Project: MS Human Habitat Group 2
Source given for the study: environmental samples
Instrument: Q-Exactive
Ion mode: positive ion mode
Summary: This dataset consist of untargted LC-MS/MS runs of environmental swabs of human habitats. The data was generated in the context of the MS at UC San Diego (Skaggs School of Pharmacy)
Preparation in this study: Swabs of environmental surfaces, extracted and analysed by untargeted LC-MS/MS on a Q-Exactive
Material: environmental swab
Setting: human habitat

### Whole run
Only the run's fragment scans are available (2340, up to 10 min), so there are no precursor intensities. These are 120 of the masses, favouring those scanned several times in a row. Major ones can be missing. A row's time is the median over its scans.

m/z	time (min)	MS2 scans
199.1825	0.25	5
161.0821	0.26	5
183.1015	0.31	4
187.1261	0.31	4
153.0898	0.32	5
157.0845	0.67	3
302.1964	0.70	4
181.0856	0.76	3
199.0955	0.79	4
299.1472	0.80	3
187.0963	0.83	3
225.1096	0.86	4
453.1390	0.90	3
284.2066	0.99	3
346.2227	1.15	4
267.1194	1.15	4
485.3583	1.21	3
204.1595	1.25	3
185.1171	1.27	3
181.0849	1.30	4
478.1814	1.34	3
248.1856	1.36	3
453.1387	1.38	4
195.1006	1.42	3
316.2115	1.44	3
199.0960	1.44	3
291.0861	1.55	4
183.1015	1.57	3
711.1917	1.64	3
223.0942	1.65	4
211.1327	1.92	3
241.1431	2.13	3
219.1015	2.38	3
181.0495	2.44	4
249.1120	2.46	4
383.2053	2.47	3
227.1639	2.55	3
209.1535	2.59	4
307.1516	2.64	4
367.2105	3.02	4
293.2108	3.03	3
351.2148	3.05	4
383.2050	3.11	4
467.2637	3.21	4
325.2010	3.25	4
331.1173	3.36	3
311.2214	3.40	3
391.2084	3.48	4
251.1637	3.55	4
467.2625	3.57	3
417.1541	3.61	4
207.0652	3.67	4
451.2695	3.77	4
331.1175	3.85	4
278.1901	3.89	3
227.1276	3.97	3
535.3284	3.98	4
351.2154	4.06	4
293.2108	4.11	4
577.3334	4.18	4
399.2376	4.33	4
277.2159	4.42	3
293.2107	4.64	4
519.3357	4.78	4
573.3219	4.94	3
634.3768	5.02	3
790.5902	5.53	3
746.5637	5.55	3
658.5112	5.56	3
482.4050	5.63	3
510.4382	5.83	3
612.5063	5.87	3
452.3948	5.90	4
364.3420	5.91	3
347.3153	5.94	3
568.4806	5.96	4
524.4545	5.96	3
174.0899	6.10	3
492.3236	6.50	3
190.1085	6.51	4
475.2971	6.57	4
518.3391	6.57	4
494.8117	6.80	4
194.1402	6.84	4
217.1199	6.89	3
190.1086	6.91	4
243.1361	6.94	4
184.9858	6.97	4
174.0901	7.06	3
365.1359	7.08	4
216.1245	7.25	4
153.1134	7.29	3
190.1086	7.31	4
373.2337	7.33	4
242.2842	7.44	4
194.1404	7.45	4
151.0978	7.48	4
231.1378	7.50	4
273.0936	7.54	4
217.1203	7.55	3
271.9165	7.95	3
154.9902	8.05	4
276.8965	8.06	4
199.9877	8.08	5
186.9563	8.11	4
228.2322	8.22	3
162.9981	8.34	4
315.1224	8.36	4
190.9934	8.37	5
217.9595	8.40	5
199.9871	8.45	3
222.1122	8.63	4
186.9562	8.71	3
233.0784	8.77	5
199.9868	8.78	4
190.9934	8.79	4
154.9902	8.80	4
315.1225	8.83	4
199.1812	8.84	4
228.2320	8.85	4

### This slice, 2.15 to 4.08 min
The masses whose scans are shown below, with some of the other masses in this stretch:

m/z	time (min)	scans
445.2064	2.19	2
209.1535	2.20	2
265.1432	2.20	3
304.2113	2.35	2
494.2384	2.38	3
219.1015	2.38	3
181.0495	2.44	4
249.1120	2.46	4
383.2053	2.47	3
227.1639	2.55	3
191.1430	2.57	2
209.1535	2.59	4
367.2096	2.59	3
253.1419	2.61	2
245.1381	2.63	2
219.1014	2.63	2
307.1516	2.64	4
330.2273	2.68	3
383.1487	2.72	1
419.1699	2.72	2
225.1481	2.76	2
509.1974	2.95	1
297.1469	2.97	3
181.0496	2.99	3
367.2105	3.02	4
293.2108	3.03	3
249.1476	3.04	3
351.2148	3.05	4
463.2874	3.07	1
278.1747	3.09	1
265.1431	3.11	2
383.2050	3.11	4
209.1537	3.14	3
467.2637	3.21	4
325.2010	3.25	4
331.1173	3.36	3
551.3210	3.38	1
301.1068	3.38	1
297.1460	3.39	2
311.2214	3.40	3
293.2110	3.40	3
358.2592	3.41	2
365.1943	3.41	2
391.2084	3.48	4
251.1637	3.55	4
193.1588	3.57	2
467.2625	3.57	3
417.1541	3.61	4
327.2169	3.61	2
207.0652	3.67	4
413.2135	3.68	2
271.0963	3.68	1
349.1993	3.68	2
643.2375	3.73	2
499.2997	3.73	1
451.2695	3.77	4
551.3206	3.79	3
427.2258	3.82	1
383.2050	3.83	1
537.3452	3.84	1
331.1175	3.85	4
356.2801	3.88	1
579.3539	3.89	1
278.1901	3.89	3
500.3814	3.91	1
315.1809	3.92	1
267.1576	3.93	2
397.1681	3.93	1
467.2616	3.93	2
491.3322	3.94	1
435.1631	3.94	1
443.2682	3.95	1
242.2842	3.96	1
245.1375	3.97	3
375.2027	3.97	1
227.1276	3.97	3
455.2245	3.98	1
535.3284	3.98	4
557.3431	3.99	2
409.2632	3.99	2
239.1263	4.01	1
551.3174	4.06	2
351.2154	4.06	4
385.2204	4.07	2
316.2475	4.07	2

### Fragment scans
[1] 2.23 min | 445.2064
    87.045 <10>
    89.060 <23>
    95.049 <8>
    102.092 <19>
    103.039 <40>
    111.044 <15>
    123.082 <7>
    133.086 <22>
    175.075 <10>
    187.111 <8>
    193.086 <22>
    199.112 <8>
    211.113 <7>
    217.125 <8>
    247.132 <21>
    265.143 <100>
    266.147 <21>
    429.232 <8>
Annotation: [M+H]+ of C21H32O10; probably dihydrophaseic acid 4-O-glucoside, CC(C=CC1(O)C2(C)COC1(C)CC(OC1OC(CO)C(O)C(O)C1O)C2)=CC(=O)O or a near isomer. Class: Prenol lipids.
Fragment ions:
- 87.045 = C4H7O2+
- 89.060 = C4H9O2+
- 95.049 = C6H7O+
- 103.039 = C4H7O3+
- 111.044 = C6H7O2+
- 133.086 = C6H13O3+
- 175.075 = C11H11O2+
- 187.111 = C13H15O+
- 193.086 = C11H13O3+
- 199.112 = C14H15O+
- 247.132 = C15H19O3+
- 265.143 = C15H21O4+

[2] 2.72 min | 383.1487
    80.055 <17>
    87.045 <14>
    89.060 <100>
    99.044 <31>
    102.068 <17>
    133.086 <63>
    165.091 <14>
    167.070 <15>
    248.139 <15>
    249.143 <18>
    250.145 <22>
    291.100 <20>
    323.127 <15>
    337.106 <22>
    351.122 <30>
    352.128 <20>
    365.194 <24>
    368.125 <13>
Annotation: Neutral losses: CH4O to 351.122, C2H4O2 to 323.127. By mass alone: 133.086 C6H13O3+, 99.044 C5H7O2+, 89.060 C4H9O2+, 87.045 C4H7O2+. Possible markers: 133.086 (polyethylene glycol unit), 89.060 (polyethylene glycol unit).

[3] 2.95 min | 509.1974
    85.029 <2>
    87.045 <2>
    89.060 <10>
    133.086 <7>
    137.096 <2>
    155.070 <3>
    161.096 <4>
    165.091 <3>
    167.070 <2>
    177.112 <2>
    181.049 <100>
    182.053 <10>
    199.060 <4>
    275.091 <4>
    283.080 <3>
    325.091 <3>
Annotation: Ranked ion formulas (unconfirmed): C20H33N2O13+, score 0.79. Assuming C20H33N2O13+: assigned product ions: 275.091 C15H15O5+, 199.060 C9H11O5+, 181.049 C9H9O4+, 133.086 C6H13O3+, 89.060 C4H9O2+.

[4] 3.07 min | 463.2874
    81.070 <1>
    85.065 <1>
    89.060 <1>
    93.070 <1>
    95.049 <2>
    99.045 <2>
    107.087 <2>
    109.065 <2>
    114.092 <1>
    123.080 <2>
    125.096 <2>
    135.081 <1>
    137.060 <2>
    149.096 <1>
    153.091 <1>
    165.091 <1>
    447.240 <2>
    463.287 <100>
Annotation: Ion C21H44NaO9+, likely [M+Na]+ of C21H44O9; structure open. Another ion of the same compound would help confirm this.
Fragment ions:
- 81.070 = C6H9+
- 85.065 = C5H9O+
- 89.060 = C4H9O2+
- 93.070 = C7H9+
- 95.049 = C6H7O+
- 99.045 = C5H7O2+
- 109.065 = C7H9O+
- 137.060 = C8H9O2+
- 149.096 = C10H13O+
- 153.091 = C9H13O2+
- 165.091 = C10H13O2+
- 463.287 = C21H44NaO9+ (precursor)

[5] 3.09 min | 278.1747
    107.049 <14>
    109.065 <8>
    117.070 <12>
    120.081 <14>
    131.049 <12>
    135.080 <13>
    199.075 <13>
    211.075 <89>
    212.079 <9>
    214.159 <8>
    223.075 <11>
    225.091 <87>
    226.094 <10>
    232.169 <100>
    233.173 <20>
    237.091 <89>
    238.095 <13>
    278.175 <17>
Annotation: Ion C16H24NO3+, likely [M+H]+ of C16H23NO3; structure open. Much of the strong signal is not assigned to this ion.

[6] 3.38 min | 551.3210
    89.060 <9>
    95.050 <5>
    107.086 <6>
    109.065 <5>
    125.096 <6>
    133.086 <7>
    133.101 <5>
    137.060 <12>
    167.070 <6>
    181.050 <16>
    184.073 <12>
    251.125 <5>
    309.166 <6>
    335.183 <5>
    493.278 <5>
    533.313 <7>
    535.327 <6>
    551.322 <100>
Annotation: Formula only (level 4): ion C30H47O9+; adduct uncertain.
Fragment ions:
- 89.060 = C4H9O2+
- 95.050 = C6H7O+
- 107.086 = C8H11+
- 109.065 = C7H9O+
- 133.086 = C6H13O3+
- 133.101 = C10H13+
- 137.060 = C8H9O2+
- 167.070 = C9H11O3+
- 181.050 = C9H9O4+
- 493.278 = C27H41O8+
- 533.313 = C30H45O8+
- 551.322 = C30H47O9+ (precursor)

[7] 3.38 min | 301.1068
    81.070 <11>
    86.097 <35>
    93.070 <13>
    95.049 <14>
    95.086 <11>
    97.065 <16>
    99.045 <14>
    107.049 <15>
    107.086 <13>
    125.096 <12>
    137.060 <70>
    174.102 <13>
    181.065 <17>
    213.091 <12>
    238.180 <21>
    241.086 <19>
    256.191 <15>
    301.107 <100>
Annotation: Neutral losses: C2H4O2 to 241.086. By mass alone: 174.102 C10H12N3+, 107.086 C8H11+, 107.049 C7H7O+, 99.045 C5H7O2+, 97.065 C6H9O+, 95.086 C7H11+, 95.049 C6H7O+, 93.070 C7H9+, 86.097 C5H12N+, 81.070 C6H9+. Possible markers: 86.097 (leucine or isoleucine immonium).

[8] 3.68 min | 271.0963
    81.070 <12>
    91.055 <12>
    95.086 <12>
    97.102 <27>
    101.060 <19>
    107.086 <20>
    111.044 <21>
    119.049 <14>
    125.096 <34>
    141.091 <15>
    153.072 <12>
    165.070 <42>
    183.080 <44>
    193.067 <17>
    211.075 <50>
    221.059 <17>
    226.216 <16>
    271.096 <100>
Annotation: Ion formula C16H15O4+; adduct and structure open.
Fragment ions:
- 81.070 = C6H9+
- 91.055 = C7H7+
- 101.060 = C5H9O2+
- 107.086 = C8H11+
- 111.044 = C6H7O2+
- 119.049 = C8H7O+
- 165.070 = C13H9+
- 183.080 = C13H11O+
- 211.075 = C14H11O2+
- 221.059 = C15H9O2+
- 271.096 = C16H15O4+ (precursor)

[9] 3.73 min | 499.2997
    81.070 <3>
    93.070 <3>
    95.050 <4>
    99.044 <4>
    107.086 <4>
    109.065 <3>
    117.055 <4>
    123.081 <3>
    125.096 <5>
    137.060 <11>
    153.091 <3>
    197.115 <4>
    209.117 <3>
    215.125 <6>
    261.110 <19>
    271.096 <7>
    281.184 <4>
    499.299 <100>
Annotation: By mass alone: 117.055 C5H9O3+, 109.065 C7H9O+, 107.086 C8H11+, 99.044 C5H7O2+, 95.050 C6H7O+, 93.070 C7H9+, 81.070 C6H9+.

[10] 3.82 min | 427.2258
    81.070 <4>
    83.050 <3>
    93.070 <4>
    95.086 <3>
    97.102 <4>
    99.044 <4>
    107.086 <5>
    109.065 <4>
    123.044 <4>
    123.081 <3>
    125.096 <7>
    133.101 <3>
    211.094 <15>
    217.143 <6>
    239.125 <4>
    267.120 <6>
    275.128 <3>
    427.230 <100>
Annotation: By mass alone: 133.101 C10H13+, 123.044 C7H7O2+, 109.065 C7H9O+, 107.086 C8H11+, 99.044 C5H7O2+, 97.102 C7H13+, 95.086 C7H11+, 93.070 C7H9+, 83.050 C5H7O+, 81.070 C6H9+.

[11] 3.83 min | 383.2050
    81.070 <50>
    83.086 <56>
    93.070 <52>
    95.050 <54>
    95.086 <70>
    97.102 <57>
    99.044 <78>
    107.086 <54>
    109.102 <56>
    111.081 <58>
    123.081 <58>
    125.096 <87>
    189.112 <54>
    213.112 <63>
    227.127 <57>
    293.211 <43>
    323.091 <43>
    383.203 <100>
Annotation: Tentative composition C18H32NaO7+. This spectrum alone may not be enough to confirm it.
Chance of each structure for C18H32O7 [M+Na]+:
- Tributyl citrate, CCCCOC(=O)CC(O)(CC(=O)OCCCC)C(=O)OCCCC: 0.36
- none of these: 0.64
Fragment ions:
- 81.070 = C6H9+
- 83.086 = C6H11+
- 93.070 = C7H9+
- 95.050 = C6H7O+
- 95.086 = C7H11+
- 97.102 = C7H13+
- 99.044 = C5H7O2+
- 107.086 = C8H11+
- 109.102 = C8H13+
- 111.081 = C7H11O+
- 189.112 = C9H17O4+
- 213.112 = C11H17O4+
- 227.127 = C12H19O4+
- 383.203 = C18H32NaO7+ (precursor)

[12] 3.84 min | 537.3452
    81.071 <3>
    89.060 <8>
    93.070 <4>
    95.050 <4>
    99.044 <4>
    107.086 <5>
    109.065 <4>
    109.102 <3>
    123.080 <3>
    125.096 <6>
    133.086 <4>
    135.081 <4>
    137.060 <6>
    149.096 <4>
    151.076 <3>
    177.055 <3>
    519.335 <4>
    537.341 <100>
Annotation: Neutral losses: H2O to 519.335. By mass alone: 149.096 C10H13O+, 133.086 C6H13O3+, 109.102 C8H13+, 109.065 C7H9O+, 107.086 C8H11+, 99.044 C5H7O2+, 95.050 C6H7O+, 93.070 C7H9+, 89.060 C4H9O2+, 81.071 C6H9+. Possible markers: 133.086 (polyethylene glycol unit), 89.060 (polyethylene glycol unit). Ranked ion formulas (unconfirmed): C27H53O8S+, score 0.19.

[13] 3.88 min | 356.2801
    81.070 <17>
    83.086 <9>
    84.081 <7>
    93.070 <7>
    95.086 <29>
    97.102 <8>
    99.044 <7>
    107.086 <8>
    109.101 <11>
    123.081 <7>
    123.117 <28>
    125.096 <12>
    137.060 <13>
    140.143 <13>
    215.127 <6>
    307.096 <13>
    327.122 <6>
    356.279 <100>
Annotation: Ranked ion formulas (unconfirmed): C20H38NO4+, score 0.65. Assuming C20H38NO4+: assigned product ions: 215.127 C11H19O4+, 137.060 C8H9O2+, 123.117 C9H15+, 109.101 C8H13+, 107.086 C8H11+, 99.044 C5H7O2+, 97.102 C7H13+, 95.086 C7H11+, 93.070 C7H9+, 83.086 C6H11+, 81.070 C6H9+.

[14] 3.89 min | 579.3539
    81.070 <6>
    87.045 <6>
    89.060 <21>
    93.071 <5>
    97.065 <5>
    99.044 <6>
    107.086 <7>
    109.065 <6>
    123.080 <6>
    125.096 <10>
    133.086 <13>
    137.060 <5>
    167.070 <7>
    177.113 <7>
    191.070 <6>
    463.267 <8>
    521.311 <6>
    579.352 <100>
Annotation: Tentative composition C32H51O9+. This scan alone may not settle the call.
Fragment ions:
- 81.070 = C6H9+
- 87.045 = C4H7O2+
- 97.065 = C6H9O+
- 99.044 = C5H7O2+
- 107.086 = C8H11+
- 109.065 = C7H9O+
- 137.060 = C8H9O2+
- 167.070 = C9H11O3+
- 191.070 = C11H11O3+
- 521.311 = C29H45O8+
- 579.352 = C32H51O9+ (precursor)

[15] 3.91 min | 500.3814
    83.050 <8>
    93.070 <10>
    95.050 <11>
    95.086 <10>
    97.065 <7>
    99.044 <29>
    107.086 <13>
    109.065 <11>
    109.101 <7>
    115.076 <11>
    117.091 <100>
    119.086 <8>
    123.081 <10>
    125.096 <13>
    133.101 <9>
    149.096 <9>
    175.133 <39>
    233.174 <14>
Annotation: Tentatively PPG (8), CC(O)COC(C)COC(C)COC(C)COC(C)COC(C)COC(C)COC(C)CO or a related isomer (C24H50O9, [M+NH4]+).
Chance of each structure for C24H50O9 [M+NH4]+:
- PPG (8), CC(O)COC(C)COC(C)COC(C)COC(C)COC(C)COC(C)COC(C)CO: 0.22
- CC(O)COC(C)COC(C)COC(C)COCC(C)OCC(C)OCC(C)OCC(C)O: 0.04
- OCCCOCCCOCCCOCCCOCCCOCCCOCCCOCCCO: 0.03
- none of these: 0.71
Fragment ions:
- 83.050 = C5H7O+
- 93.070 = C7H9+
- 95.050 = C6H7O+
- 95.086 = C7H11+
- 97.065 = C6H9O+
- 99.044 = C5H7O2+
- 107.086 = C8H11+
- 109.065 = C7H9O+
- 109.101 = C8H13+
- 115.076 = C6H11O2+
- 117.091 = C6H13O2+
- 119.086 = C9H11+
- 133.101 = C10H13+
- 149.096 = C10H13O+
- 175.133 = C9H19O3+
- 233.174 = C12H25O4+

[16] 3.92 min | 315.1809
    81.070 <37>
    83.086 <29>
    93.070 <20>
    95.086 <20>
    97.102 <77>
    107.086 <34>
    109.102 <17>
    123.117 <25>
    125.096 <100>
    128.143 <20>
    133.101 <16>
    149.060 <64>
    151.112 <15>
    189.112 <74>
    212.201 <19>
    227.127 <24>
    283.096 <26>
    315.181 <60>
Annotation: By mass alone: 151.112 C10H15O+, 133.101 C10H13+, 128.143 C8H18N+, 123.117 C9H15+, 109.102 C8H13+, 107.086 C8H11+, 97.102 C7H13+, 95.086 C7H11+, 93.070 C7H9+, 83.086 C6H11+, 81.070 C6H9+.

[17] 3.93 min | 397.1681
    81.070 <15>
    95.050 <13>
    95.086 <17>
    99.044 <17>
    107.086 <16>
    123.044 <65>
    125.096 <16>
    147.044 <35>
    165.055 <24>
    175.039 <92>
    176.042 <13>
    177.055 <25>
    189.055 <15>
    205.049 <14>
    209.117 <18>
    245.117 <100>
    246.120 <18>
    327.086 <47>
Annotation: By mass alone: 123.044 C7H7O2+, 107.086 C8H11+, 99.044 C5H7O2+, 95.086 C7H11+, 95.050 C6H7O+, 81.070 C6H9+. Ranked ion formulas (unconfirmed): C20H29O6S+, score 0.16.

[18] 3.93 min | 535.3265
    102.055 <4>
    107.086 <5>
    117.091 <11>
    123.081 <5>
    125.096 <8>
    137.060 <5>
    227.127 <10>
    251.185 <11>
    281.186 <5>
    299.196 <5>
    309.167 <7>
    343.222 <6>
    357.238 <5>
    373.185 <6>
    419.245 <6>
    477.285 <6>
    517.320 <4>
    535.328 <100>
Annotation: By mass alone: 117.091 C6H13O2+, 107.086 C8H11+, 102.055 C4H8NO2+.

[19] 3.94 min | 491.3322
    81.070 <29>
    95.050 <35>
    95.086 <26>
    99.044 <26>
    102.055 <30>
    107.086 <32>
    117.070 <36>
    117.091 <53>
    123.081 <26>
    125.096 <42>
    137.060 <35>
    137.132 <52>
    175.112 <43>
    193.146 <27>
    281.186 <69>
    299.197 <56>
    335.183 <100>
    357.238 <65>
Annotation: By mass alone: 137.132 C10H17+, 117.091 C6H13O2+, 117.070 C9H9+, 107.086 C8H11+, 102.055 C4H8NO2+, 99.044 C5H7O2+, 95.086 C7H11+, 95.050 C6H7O+, 81.070 C6H9+. Ranked ion formulas (unconfirmed): C24H47N2O8+, score 0.38.

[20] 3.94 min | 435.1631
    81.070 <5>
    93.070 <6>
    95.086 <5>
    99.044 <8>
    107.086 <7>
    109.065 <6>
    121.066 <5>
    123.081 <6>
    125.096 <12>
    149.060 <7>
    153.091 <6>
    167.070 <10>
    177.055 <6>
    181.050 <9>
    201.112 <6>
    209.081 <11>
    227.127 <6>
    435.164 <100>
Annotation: Tentative composition C22H27O9+. Another ion of the same compound would help confirm this.
Fragment ions:
- 81.070 = C6H9+
- 93.070 = C7H9+
- 95.086 = C7H11+
- 99.044 = C5H7O2+
- 107.086 = C8H11+
- 109.065 = C7H9O+
- 149.060 = C9H9O2+
- 153.091 = C9H13O2+
- 167.070 = C9H11O3+
- 177.055 = C10H9O3+
- 181.050 = C9H9O4+
- 201.112 = C10H17O4+
- 209.081 = C11H13O4+
- 227.127 = C12H19O4+
- 435.164 = C22H27O9+ (precursor)

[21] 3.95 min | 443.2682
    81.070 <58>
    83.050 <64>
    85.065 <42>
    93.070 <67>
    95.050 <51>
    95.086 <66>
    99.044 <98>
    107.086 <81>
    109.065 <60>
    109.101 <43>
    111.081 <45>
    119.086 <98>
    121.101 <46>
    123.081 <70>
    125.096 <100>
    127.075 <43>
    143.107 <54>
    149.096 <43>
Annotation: By mass alone: 143.107 C8H15O2+, 127.075 C7H11O2+, 121.101 C9H13+, 119.086 C9H11+, 111.081 C7H11O+, 109.101 C8H13+, 109.065 C7H9O+, 107.086 C8H11+, 99.044 C5H7O2+, 95.086 C7H11+, 95.050 C6H7O+, 93.070 C7H9+, 85.065 C5H9O+, 83.050 C5H7O+, 81.070 C6H9+. Ranked ion formulas (unconfirmed): C29H35N2O2+, score 0.19.

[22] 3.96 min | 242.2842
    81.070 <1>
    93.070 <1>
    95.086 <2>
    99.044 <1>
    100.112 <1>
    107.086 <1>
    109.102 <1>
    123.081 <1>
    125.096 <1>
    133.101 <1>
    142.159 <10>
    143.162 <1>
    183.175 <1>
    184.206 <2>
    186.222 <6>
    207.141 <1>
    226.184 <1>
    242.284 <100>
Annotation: [M]+ of C16H36N, probably Tetrabutylammonium, CCCC[N+](CCCC)(CCCC)CCCC. Class: Organonitrogen compounds.
Chance of each structure for C16H36N [M]+:
- Tetrabutylammonium, CCCC[N+](CCCC)(CCCC)CCCC: 0.82
- none of these: 0.18
Fragment ions:
- 100.112 = C6H14N+
- 142.159 = C9H20N+
- 184.206 = C12H26N+
- 186.222 = C12H28N+
- 242.284 = C16H36N+ (precursor)

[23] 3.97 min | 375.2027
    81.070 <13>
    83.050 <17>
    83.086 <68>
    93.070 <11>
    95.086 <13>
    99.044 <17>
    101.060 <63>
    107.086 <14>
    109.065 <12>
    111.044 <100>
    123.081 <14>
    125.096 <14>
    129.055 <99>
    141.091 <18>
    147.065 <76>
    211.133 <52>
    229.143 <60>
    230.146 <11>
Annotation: Ion C18H31O8+, likely [M+H]+ of C18H30O8; structure open.
Chance of each structure for C18H30O8 [M+H]+:
- 6-[6-(5-carboxypentanoyloxy)hexoxy]-6-oxohexanoic acid, O=C(O)CCCCC(=O)OCCCCCCOC(=O)CCCCC(=O)O: 0.10
- none of these: 0.90
Fragment ions:
- 81.070 = C6H9+
- 83.050 = C5H7O+
- 83.086 = C6H11+
- 93.070 = C7H9+
- 95.086 = C7H11+
- 99.044 = C5H7O2+
- 101.060 = C5H9O2+
- 107.086 = C8H11+
- 109.065 = C7H9O+
- 111.044 = C6H7O2+
- 129.055 = C6H9O3+
- 141.091 = C8H13O2+
- 147.065 = C6H11O4+
- 211.133 = C12H19O3+
- 229.143 = C12H21O4+

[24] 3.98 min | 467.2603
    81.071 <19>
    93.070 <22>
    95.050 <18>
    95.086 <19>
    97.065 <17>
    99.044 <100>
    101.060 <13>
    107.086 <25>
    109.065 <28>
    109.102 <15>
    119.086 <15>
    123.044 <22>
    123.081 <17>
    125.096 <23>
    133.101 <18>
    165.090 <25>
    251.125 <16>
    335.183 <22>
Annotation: By mass alone: 133.101 C10H13+, 119.086 C9H11+, 109.102 C8H13+, 109.065 C7H9O+, 107.086 C8H11+, 101.060 C5H9O2+, 99.044 C5H7O2+, 97.065 C6H9O+, 95.086 C7H11+, 95.050 C6H7O+, 93.070 C7H9+, 81.071 C6H9+. Ranked ion formulas (unconfirmed): C20H39N2O10+, score 0.15.

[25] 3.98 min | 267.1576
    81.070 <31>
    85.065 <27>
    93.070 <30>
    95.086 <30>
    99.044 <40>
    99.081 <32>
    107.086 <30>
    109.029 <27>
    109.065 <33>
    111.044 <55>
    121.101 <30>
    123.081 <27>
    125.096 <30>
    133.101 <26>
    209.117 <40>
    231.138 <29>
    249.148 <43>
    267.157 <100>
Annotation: Neutral losses: H2O to 249.148, 2 H2O to 231.138. By mass alone: 133.101 C10H13+, 121.101 C9H13+, 111.044 C6H7O2+, 109.065 C7H9O+, 109.029 C6H5O2+, 107.086 C8H11+, 99.081 C6H11O+, 99.044 C5H7O2+, 95.086 C7H11+, 93.070 C7H9+, 85.065 C5H9O+, 81.070 C6H9+.

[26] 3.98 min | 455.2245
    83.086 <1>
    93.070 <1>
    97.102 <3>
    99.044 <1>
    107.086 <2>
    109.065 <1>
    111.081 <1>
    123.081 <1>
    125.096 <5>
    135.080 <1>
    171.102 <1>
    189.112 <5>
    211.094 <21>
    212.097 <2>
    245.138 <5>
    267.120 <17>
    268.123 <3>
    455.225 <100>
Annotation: Tentative composition C21H36NaO9+.
Fragment ions:
- 83.086 = C6H11+
- 93.070 = C7H9+
- 97.102 = C7H13+
- 99.044 = C5H7O2+
- 107.086 = C8H11+
- 109.065 = C7H9O+
- 111.081 = C7H11O+
- 171.102 = C9H15O3+
- 189.112 = C9H17O4+
- 211.094 = C9H16NaO4+
- 245.138 = C12H21O5+
- 267.120 = C12H20NaO5+
- 455.225 = C21H36NaO9+ (precursor)

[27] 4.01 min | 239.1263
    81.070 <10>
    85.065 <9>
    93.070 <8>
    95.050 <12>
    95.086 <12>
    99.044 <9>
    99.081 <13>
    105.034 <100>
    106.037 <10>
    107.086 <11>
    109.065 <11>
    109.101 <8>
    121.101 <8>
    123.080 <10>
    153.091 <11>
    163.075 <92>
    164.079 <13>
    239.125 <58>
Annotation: By mass alone: 121.101 C9H13+, 109.101 C8H13+, 109.065 C7H9O+, 107.086 C8H11+, 99.081 C6H11O+, 99.044 C5H7O2+, 95.086 C7H11+, 93.070 C7H9+, 85.065 C5H9O+, 81.070 C6H9+.

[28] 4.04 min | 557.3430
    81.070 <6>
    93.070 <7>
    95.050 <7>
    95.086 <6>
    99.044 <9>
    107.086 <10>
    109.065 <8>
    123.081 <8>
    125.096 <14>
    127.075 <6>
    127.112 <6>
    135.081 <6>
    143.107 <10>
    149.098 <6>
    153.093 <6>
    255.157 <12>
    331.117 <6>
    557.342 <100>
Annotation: By mass alone: 127.112 C8H15O+, 127.075 C7H11O2+, 109.065 C7H9O+, 107.086 C8H11+, 99.044 C5H7O2+, 95.086 C7H11+, 95.050 C6H7O+, 93.070 C7H9+, 81.070 C6H9+.

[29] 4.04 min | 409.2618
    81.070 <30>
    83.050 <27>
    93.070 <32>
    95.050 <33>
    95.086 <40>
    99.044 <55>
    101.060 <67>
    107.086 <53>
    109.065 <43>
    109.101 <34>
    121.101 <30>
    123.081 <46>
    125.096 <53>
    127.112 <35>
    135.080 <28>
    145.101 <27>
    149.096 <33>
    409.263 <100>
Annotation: Ranked ion formulas (unconfirmed): C20H41O6S+, score 0.83. If right, neutral C20H40O6S, [M+H]+. Assuming C20H41O6S+: assigned ions: 149.096 C10H13O+, 145.101 C11H13+, 127.112 C8H15O+, 121.101 C9H13+, 109.101 C8H13+, 109.065 C7H9O+, 107.086 C8H11+, 101.060 C5H9O2+, 99.044 C5H7O2+, 95.086 C7H11+, 95.050 C6H7O+, 93.070 C7H9+, 83.050 C5H7O+, 81.070 C6H9+.

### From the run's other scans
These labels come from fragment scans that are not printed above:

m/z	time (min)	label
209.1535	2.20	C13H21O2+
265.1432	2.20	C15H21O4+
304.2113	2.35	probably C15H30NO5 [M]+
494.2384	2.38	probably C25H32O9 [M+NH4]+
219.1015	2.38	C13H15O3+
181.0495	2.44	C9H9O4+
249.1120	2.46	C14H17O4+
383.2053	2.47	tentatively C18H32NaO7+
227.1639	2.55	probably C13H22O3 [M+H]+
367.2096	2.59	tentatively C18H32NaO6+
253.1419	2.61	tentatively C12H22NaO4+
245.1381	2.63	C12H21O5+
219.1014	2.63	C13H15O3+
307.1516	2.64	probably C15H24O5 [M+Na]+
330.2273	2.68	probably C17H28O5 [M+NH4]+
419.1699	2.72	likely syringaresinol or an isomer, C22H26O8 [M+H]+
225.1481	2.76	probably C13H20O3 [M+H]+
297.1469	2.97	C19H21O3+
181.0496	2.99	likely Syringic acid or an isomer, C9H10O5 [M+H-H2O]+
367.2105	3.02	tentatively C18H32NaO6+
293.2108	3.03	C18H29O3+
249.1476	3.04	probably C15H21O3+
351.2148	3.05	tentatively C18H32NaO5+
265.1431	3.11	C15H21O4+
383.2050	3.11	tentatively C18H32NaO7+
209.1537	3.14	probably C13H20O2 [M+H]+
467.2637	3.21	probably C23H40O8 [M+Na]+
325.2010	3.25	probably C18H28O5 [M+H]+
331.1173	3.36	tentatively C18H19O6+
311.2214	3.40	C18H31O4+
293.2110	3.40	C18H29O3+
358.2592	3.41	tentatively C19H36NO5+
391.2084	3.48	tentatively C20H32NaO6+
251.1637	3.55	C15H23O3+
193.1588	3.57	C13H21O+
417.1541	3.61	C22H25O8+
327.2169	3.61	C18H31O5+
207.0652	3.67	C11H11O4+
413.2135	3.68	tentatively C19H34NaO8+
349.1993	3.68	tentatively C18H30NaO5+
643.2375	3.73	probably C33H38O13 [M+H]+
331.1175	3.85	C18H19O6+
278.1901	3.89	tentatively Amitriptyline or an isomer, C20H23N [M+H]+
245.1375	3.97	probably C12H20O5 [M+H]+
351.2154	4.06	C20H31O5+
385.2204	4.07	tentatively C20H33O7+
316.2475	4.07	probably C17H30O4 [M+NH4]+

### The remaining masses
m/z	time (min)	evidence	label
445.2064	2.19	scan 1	likely dihydrophaseic acid 4-O-glucoside or an isomer, C21H32O10 [M+H]+
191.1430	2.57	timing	probably [M+H-2H2O]+ of the molecule that gives 227.1639 (C13H22O3)
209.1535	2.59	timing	probably [M+H-H2O]+ of the molecule that gives 227.1639 (C13H22O3)
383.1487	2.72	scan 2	unknown
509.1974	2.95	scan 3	unknown
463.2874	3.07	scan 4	probably C21H44O9 [M+Na]+
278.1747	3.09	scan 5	probably C16H23NO3 [M+H]+ (the spectrum may be mixed)
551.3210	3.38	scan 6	C30H47O9+
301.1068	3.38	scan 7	unknown
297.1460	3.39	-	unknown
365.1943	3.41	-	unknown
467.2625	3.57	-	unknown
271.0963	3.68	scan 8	C16H15O4+
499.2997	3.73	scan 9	unknown
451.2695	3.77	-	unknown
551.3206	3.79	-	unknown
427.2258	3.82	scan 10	unknown
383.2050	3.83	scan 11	tentatively C18H32NaO7+
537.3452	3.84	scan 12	unknown
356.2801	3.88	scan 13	unknown
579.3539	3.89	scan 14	tentatively C32H51O9+
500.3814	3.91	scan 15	tentatively PPG (8) or an isomer, C24H50O9 [M+NH4]+, usually a lab contaminant
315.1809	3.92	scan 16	unknown
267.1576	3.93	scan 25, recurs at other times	unknown (perhaps background, or a peak's tail)
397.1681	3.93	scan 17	unknown
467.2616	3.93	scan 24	unknown
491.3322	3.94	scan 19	unknown
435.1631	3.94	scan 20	tentatively C22H27O9+
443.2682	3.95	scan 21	unknown
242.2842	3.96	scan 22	likely Tetrabutylammonium, C16H36N [M]+, usually a lab contaminant
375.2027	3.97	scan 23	probably C18H30O8 [M+H]+
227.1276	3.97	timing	probably [M+H-H2O]+ of the molecule that gives 245.1375 (C12H20O5)
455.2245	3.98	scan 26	tentatively C21H36NaO9+
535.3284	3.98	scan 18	unknown
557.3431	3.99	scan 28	unknown
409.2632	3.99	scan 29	unknown
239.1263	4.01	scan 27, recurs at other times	unknown (perhaps background, or a peak's tail)
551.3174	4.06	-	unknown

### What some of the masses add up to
- At 2.55 min, 3 masses probably come from one molecule, C13H22O3: 227.1639 [M+H]+, 209.1535 [M+H-H2O]+ and 191.1430 [M+H-2H2O]+.
- At 3.97 min, 2 masses probably come from one molecule, C12H20O5: 245.1375 [M+H]+ and 227.1276 [M+H-H2O]+.